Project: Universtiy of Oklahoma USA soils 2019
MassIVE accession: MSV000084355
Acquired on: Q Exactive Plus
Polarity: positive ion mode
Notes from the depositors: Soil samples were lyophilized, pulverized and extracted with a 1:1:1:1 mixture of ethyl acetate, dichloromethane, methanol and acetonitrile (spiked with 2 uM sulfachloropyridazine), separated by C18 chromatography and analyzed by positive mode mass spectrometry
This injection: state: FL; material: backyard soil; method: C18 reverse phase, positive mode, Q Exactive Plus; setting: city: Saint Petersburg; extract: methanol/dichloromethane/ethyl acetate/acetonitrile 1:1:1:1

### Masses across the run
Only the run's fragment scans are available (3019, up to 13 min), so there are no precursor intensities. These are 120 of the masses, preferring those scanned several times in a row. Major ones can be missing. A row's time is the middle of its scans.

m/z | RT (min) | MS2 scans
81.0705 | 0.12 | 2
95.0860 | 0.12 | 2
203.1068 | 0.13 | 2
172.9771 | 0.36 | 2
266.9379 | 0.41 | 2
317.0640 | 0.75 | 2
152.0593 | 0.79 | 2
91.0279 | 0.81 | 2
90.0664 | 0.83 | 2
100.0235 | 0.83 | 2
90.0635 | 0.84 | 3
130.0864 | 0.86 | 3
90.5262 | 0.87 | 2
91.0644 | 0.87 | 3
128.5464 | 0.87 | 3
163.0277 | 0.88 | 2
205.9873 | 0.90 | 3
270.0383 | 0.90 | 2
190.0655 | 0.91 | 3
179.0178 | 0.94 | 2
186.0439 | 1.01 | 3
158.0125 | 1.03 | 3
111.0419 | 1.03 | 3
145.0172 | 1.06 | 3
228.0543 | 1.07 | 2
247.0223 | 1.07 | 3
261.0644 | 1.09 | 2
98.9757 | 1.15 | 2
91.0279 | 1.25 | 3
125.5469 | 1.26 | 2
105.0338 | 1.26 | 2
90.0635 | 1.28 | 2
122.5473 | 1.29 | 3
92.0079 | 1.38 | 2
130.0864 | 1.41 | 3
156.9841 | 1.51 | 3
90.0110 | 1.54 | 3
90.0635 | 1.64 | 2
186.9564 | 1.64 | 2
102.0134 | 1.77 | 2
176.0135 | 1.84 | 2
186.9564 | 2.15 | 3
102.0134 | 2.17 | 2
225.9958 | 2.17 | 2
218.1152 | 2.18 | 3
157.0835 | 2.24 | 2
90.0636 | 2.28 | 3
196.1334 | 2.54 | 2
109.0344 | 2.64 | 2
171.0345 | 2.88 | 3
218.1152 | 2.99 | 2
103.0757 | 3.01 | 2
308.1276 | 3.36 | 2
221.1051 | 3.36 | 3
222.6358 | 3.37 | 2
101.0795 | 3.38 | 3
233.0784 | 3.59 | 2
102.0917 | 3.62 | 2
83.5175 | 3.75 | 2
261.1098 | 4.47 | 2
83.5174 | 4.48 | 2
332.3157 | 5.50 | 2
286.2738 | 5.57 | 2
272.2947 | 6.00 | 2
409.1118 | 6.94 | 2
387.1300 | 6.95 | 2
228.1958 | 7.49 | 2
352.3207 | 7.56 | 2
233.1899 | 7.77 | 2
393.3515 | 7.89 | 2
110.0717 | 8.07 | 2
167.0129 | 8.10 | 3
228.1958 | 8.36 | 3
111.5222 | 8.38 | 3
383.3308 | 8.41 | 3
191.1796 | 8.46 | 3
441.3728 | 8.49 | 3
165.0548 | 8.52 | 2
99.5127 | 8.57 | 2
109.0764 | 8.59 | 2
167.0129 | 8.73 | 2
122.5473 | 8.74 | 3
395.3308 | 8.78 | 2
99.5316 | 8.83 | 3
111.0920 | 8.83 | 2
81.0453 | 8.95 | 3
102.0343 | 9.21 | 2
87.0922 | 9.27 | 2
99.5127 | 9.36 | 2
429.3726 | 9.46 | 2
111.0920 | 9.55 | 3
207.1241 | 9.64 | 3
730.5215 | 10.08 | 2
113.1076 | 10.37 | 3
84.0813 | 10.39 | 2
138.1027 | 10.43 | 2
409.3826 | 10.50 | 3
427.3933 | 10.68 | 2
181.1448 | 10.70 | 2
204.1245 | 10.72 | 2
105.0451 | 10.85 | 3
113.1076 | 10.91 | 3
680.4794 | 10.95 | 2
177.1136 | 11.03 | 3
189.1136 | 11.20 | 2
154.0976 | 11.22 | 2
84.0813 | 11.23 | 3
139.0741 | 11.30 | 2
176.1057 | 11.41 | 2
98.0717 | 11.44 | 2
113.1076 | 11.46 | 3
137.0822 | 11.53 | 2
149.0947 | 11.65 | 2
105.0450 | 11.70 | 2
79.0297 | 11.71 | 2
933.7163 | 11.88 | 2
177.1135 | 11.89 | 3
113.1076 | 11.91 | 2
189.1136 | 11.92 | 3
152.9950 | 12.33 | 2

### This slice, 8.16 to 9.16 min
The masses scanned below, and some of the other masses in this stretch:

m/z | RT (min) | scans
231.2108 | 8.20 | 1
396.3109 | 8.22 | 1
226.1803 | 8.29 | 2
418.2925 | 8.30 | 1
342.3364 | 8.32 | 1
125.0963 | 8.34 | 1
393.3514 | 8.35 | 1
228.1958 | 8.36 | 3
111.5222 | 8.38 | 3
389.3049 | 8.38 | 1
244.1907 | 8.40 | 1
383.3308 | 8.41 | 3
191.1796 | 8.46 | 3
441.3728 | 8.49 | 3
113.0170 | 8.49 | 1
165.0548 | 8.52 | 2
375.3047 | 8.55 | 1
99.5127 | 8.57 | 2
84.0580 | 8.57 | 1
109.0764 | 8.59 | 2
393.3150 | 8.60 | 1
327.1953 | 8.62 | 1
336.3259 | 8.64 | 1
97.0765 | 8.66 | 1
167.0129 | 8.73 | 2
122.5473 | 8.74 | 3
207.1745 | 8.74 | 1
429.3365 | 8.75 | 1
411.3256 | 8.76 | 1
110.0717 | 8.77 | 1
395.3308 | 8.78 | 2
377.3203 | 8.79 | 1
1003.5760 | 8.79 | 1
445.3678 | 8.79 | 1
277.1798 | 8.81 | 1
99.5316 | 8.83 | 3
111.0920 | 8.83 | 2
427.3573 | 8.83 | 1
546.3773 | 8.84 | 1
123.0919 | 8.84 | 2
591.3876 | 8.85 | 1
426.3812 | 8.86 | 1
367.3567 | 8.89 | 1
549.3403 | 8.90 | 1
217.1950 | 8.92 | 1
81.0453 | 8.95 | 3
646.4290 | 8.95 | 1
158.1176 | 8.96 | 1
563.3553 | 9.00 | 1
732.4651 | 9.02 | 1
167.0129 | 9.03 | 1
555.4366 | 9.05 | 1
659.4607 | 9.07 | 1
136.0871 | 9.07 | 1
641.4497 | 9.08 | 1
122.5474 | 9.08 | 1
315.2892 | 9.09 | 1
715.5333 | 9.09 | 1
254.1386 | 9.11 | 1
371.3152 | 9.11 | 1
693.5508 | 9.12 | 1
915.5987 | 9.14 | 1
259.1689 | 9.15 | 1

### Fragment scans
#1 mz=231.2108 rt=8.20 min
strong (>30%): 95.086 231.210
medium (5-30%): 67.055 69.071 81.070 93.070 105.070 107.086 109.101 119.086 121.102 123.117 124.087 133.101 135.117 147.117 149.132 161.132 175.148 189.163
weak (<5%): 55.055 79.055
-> The ion is C17H27+.
Candidates for C17H28O [M+H-H2O]+, with the chance of each: OC1(C2CCC3CCCCC3C2)C2CCCCC21 0.11; 8-(cyclohepten-1-yl)spiro[4.5]decan-8-ol, OC1(C2=CCCCCC2)CCC2(CCCC2)CC1 0.05; di(cycloocten-1-yl)methanol, OC(C1=CCCCCCC1)C1=CCCCCCC1 0.04; other 0.80
Peaks: 231.210 = precursor; 189.163 = C14H21+ (loss of C3H6); 175.148 = C13H19+ (loss of C4H8); 161.132 = C12H17+ (loss of C5H10); 149.132 = C11H17+ (loss of C6H10); 147.117 = C11H15+ (loss of C6H12); 135.117 = C10H15+ (loss of C7H12); 133.101 = C10H13+ (loss of C7H14); 123.117 = C9H15+; 121.102 = C9H13+; 119.086 = C9H11+; 109.101 = C8H13+; 107.086 = C8H11+; 105.070 = C8H9+; 95.086 = C7H11+; 93.070 = C7H9+; 81.070 = C6H9+; 79.055 = C6H7+; 69.071 = C5H9+; 67.055 = C5H7+; 55.055 = C4H7+

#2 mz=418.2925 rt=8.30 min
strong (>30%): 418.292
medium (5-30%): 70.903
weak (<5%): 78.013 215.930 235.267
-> The ion is C23H41NNaO4+. Another ion of the same compound would help confirm this.

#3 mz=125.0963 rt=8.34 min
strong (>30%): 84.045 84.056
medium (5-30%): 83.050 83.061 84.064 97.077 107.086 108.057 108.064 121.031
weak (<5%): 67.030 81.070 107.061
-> Best ion formula, uncertain: C8H13O+. Possibly formed in the source.

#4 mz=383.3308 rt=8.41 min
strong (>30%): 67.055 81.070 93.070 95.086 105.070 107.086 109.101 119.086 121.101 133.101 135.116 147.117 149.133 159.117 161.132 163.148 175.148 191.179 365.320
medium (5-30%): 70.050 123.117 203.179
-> The ion is C27H43O+. Likely class: Prenol lipids.
Peaks: 365.320 = C27H41+ (loss of H2O); 203.179 = C15H23+; 191.179 = C14H23+; 175.148 = C13H19+; 163.148 = C12H19+; 161.132 = C12H17+; 159.117 = C12H15+; 149.133 = C11H17+; 147.117 = C11H15+; 135.116 = C10H15+; 133.101 = C10H13+; 123.117 = C9H15+; 121.101 = C9H13+; 119.086 = C9H11+; 109.101 = C8H13+; 107.086 = C8H11+; 105.070 = C8H9+; 95.086 = C7H11+; 93.070 = C7H9+; 81.070 = C6H9+; 67.055 = C5H7+

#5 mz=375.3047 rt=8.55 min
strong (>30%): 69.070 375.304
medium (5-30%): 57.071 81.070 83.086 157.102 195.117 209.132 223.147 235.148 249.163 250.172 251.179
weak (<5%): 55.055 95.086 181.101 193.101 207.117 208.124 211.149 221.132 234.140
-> The ion is C28H39+.
Peaks: 375.304 = precursor; 251.179 = C19H23+; 250.172 = C19H22+•; 235.148 = C18H19+; 211.149 = C16H19+; 209.132 = C16H17+; 207.117 = C16H15+; 195.117 = C15H15+; 193.101 = C15H13+; 181.101 = C14H13+; 157.102 = C12H13+; 95.086 = C7H11+; 83.086 = C6H11+; 81.070 = C6H9+; 69.070 = C5H9+; 57.071 = C4H9+; 55.055 = C4H7+

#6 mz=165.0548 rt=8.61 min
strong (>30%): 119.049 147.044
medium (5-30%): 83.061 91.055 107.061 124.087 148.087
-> The ion is C9H9O3+.
Peaks: 147.044 = C9H7O2+ (loss of H2O); 119.049 = C8H7O+ (loss of CH2O2); 91.055 = C7H7+ (loss of C2H2O3)

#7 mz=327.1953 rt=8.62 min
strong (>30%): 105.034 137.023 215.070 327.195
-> Neutral formula C21H26O3 ([M+H]+); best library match Octabenzone, SMILES CCCCCCCCOc1ccc(C(=O)c2ccccc2)c(O)c1. Regioisomers cannot be ruled out by MS2. Belongs to Benzenoids > Benzene and substituted derivatives.
Peaks: 327.195 = precursor; 215.070 = C13H11O3+; 137.023 = C7H5O3+; 105.034 = C7H5O+ benzoyl

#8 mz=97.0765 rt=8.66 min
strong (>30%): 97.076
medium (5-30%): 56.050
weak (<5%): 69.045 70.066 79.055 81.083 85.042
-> The ion is C5H9N2+. Likely class: Azoles.
Peaks: 97.076 = precursor; 70.066 = C4H8N+ (loss of HCN); 69.045 = C3H5N2+ (loss of C2H4); 56.050 = C3H6N+ (loss of C2H3N)

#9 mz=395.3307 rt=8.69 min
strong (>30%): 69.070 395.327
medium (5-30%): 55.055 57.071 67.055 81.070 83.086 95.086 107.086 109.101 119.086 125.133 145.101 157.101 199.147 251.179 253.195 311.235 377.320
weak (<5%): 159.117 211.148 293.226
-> Likely formula C28H42O ([M+H]+, ion C28H43O+).
Candidates, with the chance of each: CC(C)C(C)C=CC(C)C1CC=C2C3=C(CCC21C)C1(C)CCC(O)CC1=CC3 as [M+H]+ 0.34; Cerevisterol, CC(C)C(C)C=CC(C)C1CCC2C3=CC(O)C4(O)CC(O)CCC4(C)C3CCC21C as [M+H-2H2O]+ 0.14; other 0.52
Peaks: 395.327 = precursor; 377.320 = C28H41+ (loss of H2O); 293.226 = C22H29+; 253.195 = C19H25+; 251.179 = C19H23+; 211.148 = C16H19+; 199.147 = C15H19+; 159.117 = C12H15+; 157.101 = C12H13+; 145.101 = C11H13+; 125.133 = C9H17+; 119.086 = C9H11+; 109.101 = C8H13+; 107.086 = C8H11+; 95.086 = C7H11+; 83.086 = C6H11+; 81.070 = C6H9+; 69.070 = C5H9+; 67.055 = C5H7+; 57.071 = C4H9+; 55.055 = C4H7+

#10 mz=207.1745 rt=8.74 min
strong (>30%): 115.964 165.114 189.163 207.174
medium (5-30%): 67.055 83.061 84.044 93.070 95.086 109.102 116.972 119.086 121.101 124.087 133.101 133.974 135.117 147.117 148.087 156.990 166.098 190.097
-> Likely formula C14H22O ([M+H]+, ion C14H23O+).

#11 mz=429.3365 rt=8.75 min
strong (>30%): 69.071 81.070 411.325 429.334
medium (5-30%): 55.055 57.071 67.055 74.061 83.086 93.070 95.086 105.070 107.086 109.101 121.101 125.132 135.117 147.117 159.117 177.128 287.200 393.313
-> [M+H]+ of C28H44O3; a weak lead is Ergosterol peroxide, CC(C)C(C)C=CC(C)C1CCC2C1(C)CCC1C23C=CC2(CC(O)CCC12C)OO3 or something close to it. Likely class: Steroids and steroid derivatives.
Candidates for C28H44O3 [M+H]+, with the chance of each: Ergosterol peroxide, CC(C)C(C)C=CC(C)C1CCC2C1(C)CCC1C23C=CC2(CC(O)CCC12C)OO3 0.43; 3beta,5alpha-dihydroxyergosta-7,22-dien-6-one, CC(C)C(C)C=CC(C)C1CCC2C3=CC(=O)C4(O)CC(O)CCC4(C)C3CCC21C 0.05; CC(C)C(C)C=CC(C)C1CCC(=O)C23CC(=O)C4CC(O)CCC4(C)C2CCC13C 0.04; CC(C)CC=CC(C)C1CCC2C1(C)CCC1C23C=CC2(CC(C)(O)CCC12C)OO3 0.03; other 0.45
Peaks: 429.334 = precursor; 411.325 = C28H43O2+ (loss of H2O); 287.200 = C19H27O2+; 177.128 = C12H17O+; 159.117 = C12H15+; 147.117 = C11H15+; 135.117 = C10H15+; 125.132 = C9H17+; 121.101 = C9H13+; 109.101 = C8H13+; 107.086 = C8H11+; 105.070 = C8H9+; 95.086 = C7H11+; 93.070 = C7H9+; 83.086 = C6H11+; 81.070 = C6H9+; 69.071 = C5H9+; 67.055 = C5H7+; 57.071 = C4H9+; 55.055 = C4H7+

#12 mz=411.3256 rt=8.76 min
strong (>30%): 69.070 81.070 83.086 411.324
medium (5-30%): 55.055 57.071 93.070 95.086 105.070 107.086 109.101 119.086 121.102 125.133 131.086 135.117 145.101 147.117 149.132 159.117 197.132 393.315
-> Comes out with scan 11, and the two masses fit one molecule, C28H44O3, as [M+H]+ there and [M+H-H2O]+ here. The ion is then C28H43O2+.
Peaks: 411.324 = precursor; 393.315 = C28H41O+ (loss of H2O); 197.132 = C15H17+; 159.117 = C12H15+; 149.132 = C11H17+; 147.117 = C11H15+; 145.101 = C11H13+; 135.117 = C10H15+; 131.086 = C10H11+; 125.133 = C9H17+; 121.102 = C9H13+; 119.086 = C9H11+; 109.101 = C8H13+; 107.086 = C8H11+; 105.070 = C8H9+; 95.086 = C7H11+; 93.070 = C7H9+; 83.086 = C6H11+; 81.070 = C6H9+; 69.070 = C5H9+; 57.071 = C4H9+; 55.055 = C4H7+

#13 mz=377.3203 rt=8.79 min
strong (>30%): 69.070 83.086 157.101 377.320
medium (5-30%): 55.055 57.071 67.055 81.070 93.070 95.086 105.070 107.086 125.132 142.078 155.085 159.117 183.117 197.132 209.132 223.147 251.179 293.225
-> Appears at about the same time as scan 9, and together they fit one molecule, C28H42O, as [M+H]+ there and [M+H-H2O]+ here. That would make the ion C28H41+.
Peaks: 377.320 = precursor; 209.132 = C16H17+; 197.132 = C15H17+; 183.117 = C14H15+; 159.117 = C12H15+; 157.101 = C12H13+; 155.085 = C12H11+; 125.132 = C9H17+; 107.086 = C8H11+; 105.070 = C8H9+; 95.086 = C7H11+; 93.070 = C7H9+; 83.086 = C6H11+; 81.070 = C6H9+; 69.070 = C5H9+; 67.055 = C5H7+; 57.071 = C4H9+; 55.055 = C4H7+

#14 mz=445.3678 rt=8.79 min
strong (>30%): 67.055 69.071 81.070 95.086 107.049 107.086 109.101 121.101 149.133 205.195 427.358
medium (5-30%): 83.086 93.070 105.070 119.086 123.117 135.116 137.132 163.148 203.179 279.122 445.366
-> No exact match. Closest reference: Allobetulin, CC1(C)CCC23CCC4(C)C(CCC5C6(C)CCC(O)C(C)(C)C6CCC54C)C2C1OC3 ([M+H]+ 443.3884), shifted by +1.9793 (+O -CH2). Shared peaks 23, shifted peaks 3. So [M+H]+ of C29H48O3. The formula is firmer than the structure.
Peaks: 445.366 = precursor; 427.358 = C29H47O2+ (loss of H2O); 205.195 = C15H25+; 203.179 = C15H23+; 163.148 = C12H19+; 149.133 = C11H17+; 137.132 = C10H17+; 135.116 = C10H15+; 123.117 = C9H15+; 121.101 = C9H13+; 119.086 = C9H11+; 109.101 = C8H13+; 107.086 = C8H11+; 107.049 = C7H7O+; 105.070 = C8H9+; 95.086 = C7H11+; 93.070 = C7H9+; 83.086 = C6H11+; 81.070 = C6H9+; 69.071 = C5H9+; 67.055 = C5H7+

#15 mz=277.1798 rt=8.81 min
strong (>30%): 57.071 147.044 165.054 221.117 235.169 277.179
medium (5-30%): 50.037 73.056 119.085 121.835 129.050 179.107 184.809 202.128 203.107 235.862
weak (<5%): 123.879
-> Losses from the precursor: C2H2O to 235.169, C4H8 to 221.117. Candidate ion formulas, none certain: C17H25O3+, score 0.90. Under C17H25O3+: peaks explained: 235.169 C15H23O2+, 221.117 C13H17O3+, 203.107 C13H15O2+, 179.107 C11H15O2+, 165.054 C9H9O3+, 147.044 C9H7O2+, 119.085 C9H11+, 57.071 C4H9+. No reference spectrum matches.

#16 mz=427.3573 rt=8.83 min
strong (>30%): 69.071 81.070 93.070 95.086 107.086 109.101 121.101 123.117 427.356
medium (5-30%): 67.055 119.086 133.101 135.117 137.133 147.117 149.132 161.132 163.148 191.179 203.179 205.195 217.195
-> Elutes with scan 14, and the two masses fit one molecule, C29H48O3, as [M+H]+ there and [M+H-H2O]+ here. That would make the ion C29H47O2+.
Peaks: 427.356 = precursor; 217.195 = C16H25+; 205.195 = C15H25+; 203.179 = C15H23+; 191.179 = C14H23+; 163.148 = C12H19+; 161.132 = C12H17+; 149.132 = C11H17+; 147.117 = C11H15+; 137.133 = C10H17+; 135.117 = C10H15+; 133.101 = C10H13+; 123.117 = C9H15+; 121.101 = C9H13+; 119.086 = C9H11+; 109.101 = C8H13+; 107.086 = C8H11+; 95.086 = C7H11+; 93.070 = C7H9+; 81.070 = C6H9+; 69.071 = C5H9+; 67.055 = C5H7+

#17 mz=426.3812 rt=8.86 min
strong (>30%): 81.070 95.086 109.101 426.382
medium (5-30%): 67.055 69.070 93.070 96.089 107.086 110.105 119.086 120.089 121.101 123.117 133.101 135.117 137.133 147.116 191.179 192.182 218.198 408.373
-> Low-mass fragments fit 147.116 C11H15+, 137.133 C10H17+, 135.117 C10H15+, 133.101 C10H13+, 123.117 C9H15+, 121.101 C9H13+, 119.086 C9H11+, 109.101 C8H13+, 107.086 C8H11+, 95.086 C7H11+, 93.070 C7H9+, 81.070 C6H9+, 69.070 C5H9+, 67.055 C5H7+. Formula: undetermined. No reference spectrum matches.

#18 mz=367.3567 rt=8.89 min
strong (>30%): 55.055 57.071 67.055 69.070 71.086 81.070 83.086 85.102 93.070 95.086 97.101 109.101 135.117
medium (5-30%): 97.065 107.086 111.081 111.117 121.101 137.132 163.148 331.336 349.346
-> Level 3: related to FA 22:1, with +C2H4 (+28.0313 Da). (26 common, 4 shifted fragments) That gives C24H46O2 ([M+H]+). Probably C2H4 more (chain two carbons longer, or two methyls); the site is not known.
Peaks: 349.346 = C24H45O+ (loss of H2O); 331.336 = C24H43+ (loss of 2 H2O); 163.148 = C12H19+; 137.132 = C10H17+; 135.117 = C10H15+; 121.101 = C9H13+; 111.117 = C8H15+; 111.081 = C7H11O+; 109.101 = C8H13+; 107.086 = C8H11+; 97.101 = C7H13+; 97.065 = C6H9O+; 95.086 = C7H11+; 93.070 = C7H9+; 85.102 = C6H13+; 83.086 = C6H11+; 81.070 = C6H9+; 71.086 = C5H11+; 69.070 = C5H9+; 67.055 = C5H7+; 57.071 = C4H9+; 55.055 = C4H7+

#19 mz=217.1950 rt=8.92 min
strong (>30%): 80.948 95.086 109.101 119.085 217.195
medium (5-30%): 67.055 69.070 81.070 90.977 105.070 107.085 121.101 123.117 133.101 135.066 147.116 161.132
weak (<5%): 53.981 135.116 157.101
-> The ion is C16H25+.
Peaks: 217.195 = precursor; 161.132 = C12H17+ (loss of C4H8); 147.116 = C11H15+ (loss of C5H10); 133.101 = C10H13+ (loss of C6H12); 123.117 = C9H15+ (loss of C7H10); 121.101 = C9H13+ (loss of C7H12); 119.085 = C9H11+ (loss of C7H14); 109.101 = C8H13+; 107.085 = C8H11+; 105.070 = C8H9+; 95.086 = C7H11+; 81.070 = C6H9+; 69.070 = C5H9+; 67.055 = C5H7+

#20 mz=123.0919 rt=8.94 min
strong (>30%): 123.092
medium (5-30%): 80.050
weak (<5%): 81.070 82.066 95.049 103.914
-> The ion is C7H11N2+.
Peaks: 123.092 = precursor; 82.066 = C5H8N+ (loss of C2H3N); 81.070 = C6H9+ (loss of CH2N2); 80.050 = C5H6N+ (loss of C2H5N)

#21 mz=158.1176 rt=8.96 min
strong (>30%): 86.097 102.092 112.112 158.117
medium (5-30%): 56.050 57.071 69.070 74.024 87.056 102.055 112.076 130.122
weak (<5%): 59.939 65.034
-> Likely formula C8H15NO2 ([M+H]+, ion C8H16NO2+).
Candidates for C8H15NO2 [M+H]+, with the chance of each: 2-(ethenylamino)-4-methylpentanoic acid, C=CNC(CC(C)C)C(=O)O 0.13; 2-methyl-4-(2-methylpropyl)-1,3-oxazolidin-5-one, CC(C)CC1NC(C)OC1=O 0.04; other 0.83
Peaks: 158.117 = precursor; 130.122 = C7H16NO+ (loss of CO); 112.112 = C7H14N+ (loss of CH2O2); 112.076 = C6H10NO+ (loss of C2H6O); 102.092 = C5H12NO+ (loss of C3H4O); 102.055 = C4H8NO2+ (loss of C4H8); 86.097 = C5H12N+ (loss of C3H4O2); 74.024 = C2H4NO2+ (loss of C6H12); 69.070 = C5H9+ (loss of C3H7NO2); 57.071 = C4H9+; 56.050 = C3H6N+

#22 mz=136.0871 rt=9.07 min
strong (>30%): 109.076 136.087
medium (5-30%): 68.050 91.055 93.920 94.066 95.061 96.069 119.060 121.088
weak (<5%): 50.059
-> The ion is C7H10N3+.
Peaks: 136.087 = precursor; 119.060 = C7H7N2+ (loss of NH3); 109.076 = C6H9N2+ (loss of HCN); 95.061 = C5H7N2+ (loss of C2H3N); 94.066 = C6H8N+ (loss of CH2N2); 68.050 = C4H6N+ (loss of C3H4N2)

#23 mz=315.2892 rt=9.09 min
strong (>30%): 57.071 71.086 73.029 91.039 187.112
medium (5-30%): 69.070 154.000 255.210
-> Likely formula C19H38O3 ([M+H]+, ion C19H39O3+).
Candidates for C19H38O3 [M+H]+, with the chance of each: hexadecyl 3-hydroxypropanoate, CCCCCCCCCCCCCCCCOC(=O)CCO 0.21; hexadecyl 2-hydroxypropanoate, CCCCCCCCCCCCCCCCOC(=O)C(C)O 0.06; other 0.73
Peaks: 91.039 = C3H7O3+; 73.029 = C3H5O2+; 71.086 = C5H11+; 69.070 = C5H9+; 57.071 = C4H9+

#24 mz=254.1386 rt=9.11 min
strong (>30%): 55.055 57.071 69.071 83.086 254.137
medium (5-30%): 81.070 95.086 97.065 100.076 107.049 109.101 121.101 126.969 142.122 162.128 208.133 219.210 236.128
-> The ion is C13H20NO4+.
Peaks: 254.137 = precursor; 236.128 = C13H18NO3+ (loss of H2O); 208.133 = C12H18NO2+ (loss of CH2O2); 162.128 = C11H16N+ (loss of C2H4O4); 142.122 = C8H16NO+; 121.101 = C9H13+; 109.101 = C8H13+; 107.049 = C7H7O+; 100.076 = C5H10NO+; 97.065 = C6H9O+; 95.086 = C7H11+; 83.086 = C6H11+; 81.070 = C6H9+; 69.071 = C5H9+; 57.071 = C4H9+; 55.055 = C4H7+

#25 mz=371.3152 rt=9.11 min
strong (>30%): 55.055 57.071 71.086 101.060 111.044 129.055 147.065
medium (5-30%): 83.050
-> Neutral formula C22H42O4 ([M+H]+); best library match Di(2-ethylhexyl) adipate, SMILES CCCCC(CC)COC(=O)CCCCC(=O)OCC(CC)CCCC. Stereochemistry is not determined.
Peaks: 147.065 = C6H11O4+; 129.055 = C6H9O3+; 111.044 = C6H7O2+; 101.060 = C5H9O2+; 83.050 = C5H7O+; 71.086 = C5H11+; 57.071 = C4H9+; 55.055 = C4H7+

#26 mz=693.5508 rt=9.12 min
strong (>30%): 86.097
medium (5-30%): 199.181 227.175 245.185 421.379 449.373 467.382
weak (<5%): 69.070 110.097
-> Likely formula C39H72N4O6 ([M+H]+, ion C39H73N4O6+). Likely class: Peptidomimetics.
Peaks: 467.382 = C22H51N4O6+; 449.373 = C27H49N2O3+; 421.379 = C26H49N2O2+; 245.185 = C12H25N2O3+; 199.181 = C11H23N2O+; 110.097 = C7H12N+; 86.097 = C5H12N+

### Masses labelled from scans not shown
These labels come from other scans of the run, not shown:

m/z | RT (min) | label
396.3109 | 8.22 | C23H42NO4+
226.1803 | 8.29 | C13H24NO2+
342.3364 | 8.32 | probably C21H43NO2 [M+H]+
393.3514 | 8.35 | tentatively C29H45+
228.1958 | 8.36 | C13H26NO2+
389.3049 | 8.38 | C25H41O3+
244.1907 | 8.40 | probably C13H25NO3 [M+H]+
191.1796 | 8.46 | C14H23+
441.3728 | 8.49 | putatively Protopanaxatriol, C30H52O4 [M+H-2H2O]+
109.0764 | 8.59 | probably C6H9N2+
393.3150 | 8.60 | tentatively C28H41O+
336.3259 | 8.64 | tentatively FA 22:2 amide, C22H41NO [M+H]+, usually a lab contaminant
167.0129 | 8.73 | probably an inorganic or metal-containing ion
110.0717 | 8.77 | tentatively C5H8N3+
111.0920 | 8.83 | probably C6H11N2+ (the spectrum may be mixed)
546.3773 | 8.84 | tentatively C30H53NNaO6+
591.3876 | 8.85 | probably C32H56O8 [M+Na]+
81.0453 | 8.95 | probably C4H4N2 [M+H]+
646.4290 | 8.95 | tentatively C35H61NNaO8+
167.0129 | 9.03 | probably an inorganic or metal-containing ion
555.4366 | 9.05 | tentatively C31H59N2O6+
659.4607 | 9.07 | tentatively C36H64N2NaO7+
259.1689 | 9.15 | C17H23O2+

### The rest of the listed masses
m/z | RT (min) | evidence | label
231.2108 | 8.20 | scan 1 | C17H27+
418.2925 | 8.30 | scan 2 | probably C23H41NNaO4+
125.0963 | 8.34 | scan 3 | tentatively C8H13O+
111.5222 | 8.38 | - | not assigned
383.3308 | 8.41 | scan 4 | C27H43O+
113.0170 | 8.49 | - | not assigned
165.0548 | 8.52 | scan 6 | C9H9O3+
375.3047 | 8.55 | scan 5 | C28H39+
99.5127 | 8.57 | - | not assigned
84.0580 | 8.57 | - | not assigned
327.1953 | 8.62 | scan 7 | putatively Octabenzone, C21H26O3 [M+H]+, usually a lab contaminant
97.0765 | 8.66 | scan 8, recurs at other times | C5H9N2+ (perhaps background, or a peak's tail)
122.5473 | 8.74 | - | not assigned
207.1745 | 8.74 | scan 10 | probably C14H22O [M+H]+
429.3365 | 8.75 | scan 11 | tentatively Ergosterol peroxide or an isomer, C28H44O3 [M+H]+
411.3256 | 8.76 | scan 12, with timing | probably [M+H-H2O]+ of the molecule that gives 429.3365 (tentatively Ergosterol peroxide or an isomer)
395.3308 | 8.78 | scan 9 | probably C28H42O [M+H]+
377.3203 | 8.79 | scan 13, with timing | probably [M+H-H2O]+ of the molecule that gives 395.3308 (C28H42O)
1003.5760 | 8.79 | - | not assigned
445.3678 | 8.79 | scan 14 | probably C29H48O3 [M+H]+
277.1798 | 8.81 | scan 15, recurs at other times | not assigned (perhaps background, or a peak's tail)
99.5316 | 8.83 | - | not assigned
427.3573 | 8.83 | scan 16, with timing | probably [M+H-H2O]+ of the molecule that gives 445.3678 (C29H48O3)
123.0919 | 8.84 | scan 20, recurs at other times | C7H11N2+ (perhaps background, or a peak's tail)
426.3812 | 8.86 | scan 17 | not assigned
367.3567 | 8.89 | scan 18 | probably C24H46O2 [M+H]+
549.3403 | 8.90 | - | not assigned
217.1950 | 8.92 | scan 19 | C16H25+
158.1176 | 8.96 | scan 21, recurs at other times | probably C8H15NO2 [M+H]+ (perhaps background, or a peak's tail)
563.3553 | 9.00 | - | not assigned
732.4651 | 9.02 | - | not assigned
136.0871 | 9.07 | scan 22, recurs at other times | C7H10N3+ (perhaps background, or a peak's tail)
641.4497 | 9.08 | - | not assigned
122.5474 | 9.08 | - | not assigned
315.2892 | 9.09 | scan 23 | probably C19H38O3 [M+H]+
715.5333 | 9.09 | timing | probably [M+Na]+ of the molecule that gives 693.5508 (C39H72N4O6)
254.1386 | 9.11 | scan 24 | C13H20NO4+
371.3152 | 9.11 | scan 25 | putatively Di(2-ethylhexyl) adipate, C22H42O4 [M+H]+, usually a lab contaminant
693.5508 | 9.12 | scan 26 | probably C39H72N4O6 [M+H]+
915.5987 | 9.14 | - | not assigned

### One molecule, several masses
- At 8.75 min, 2 masses probably come from one molecule, tentatively Ergosterol peroxide or an isomer (C28H44O3): 429.3365 [M+H]+ and 411.3256 [M+H-H2O]+.
- At 8.78 min, 2 masses probably come from one molecule, C28H42O: 395.3308 [M+H]+ and 377.3203 [M+H-H2O]+.
- At 8.79 min, 2 masses probably come from one molecule, C29H48O3: 445.3678 [M+H]+ and 427.3573 [M+H-H2O]+.
- At 9.12 min, 2 masses probably come from one molecule, C39H72N4O6: 693.5508 [M+H]+ and 715.5333 [M+Na]+.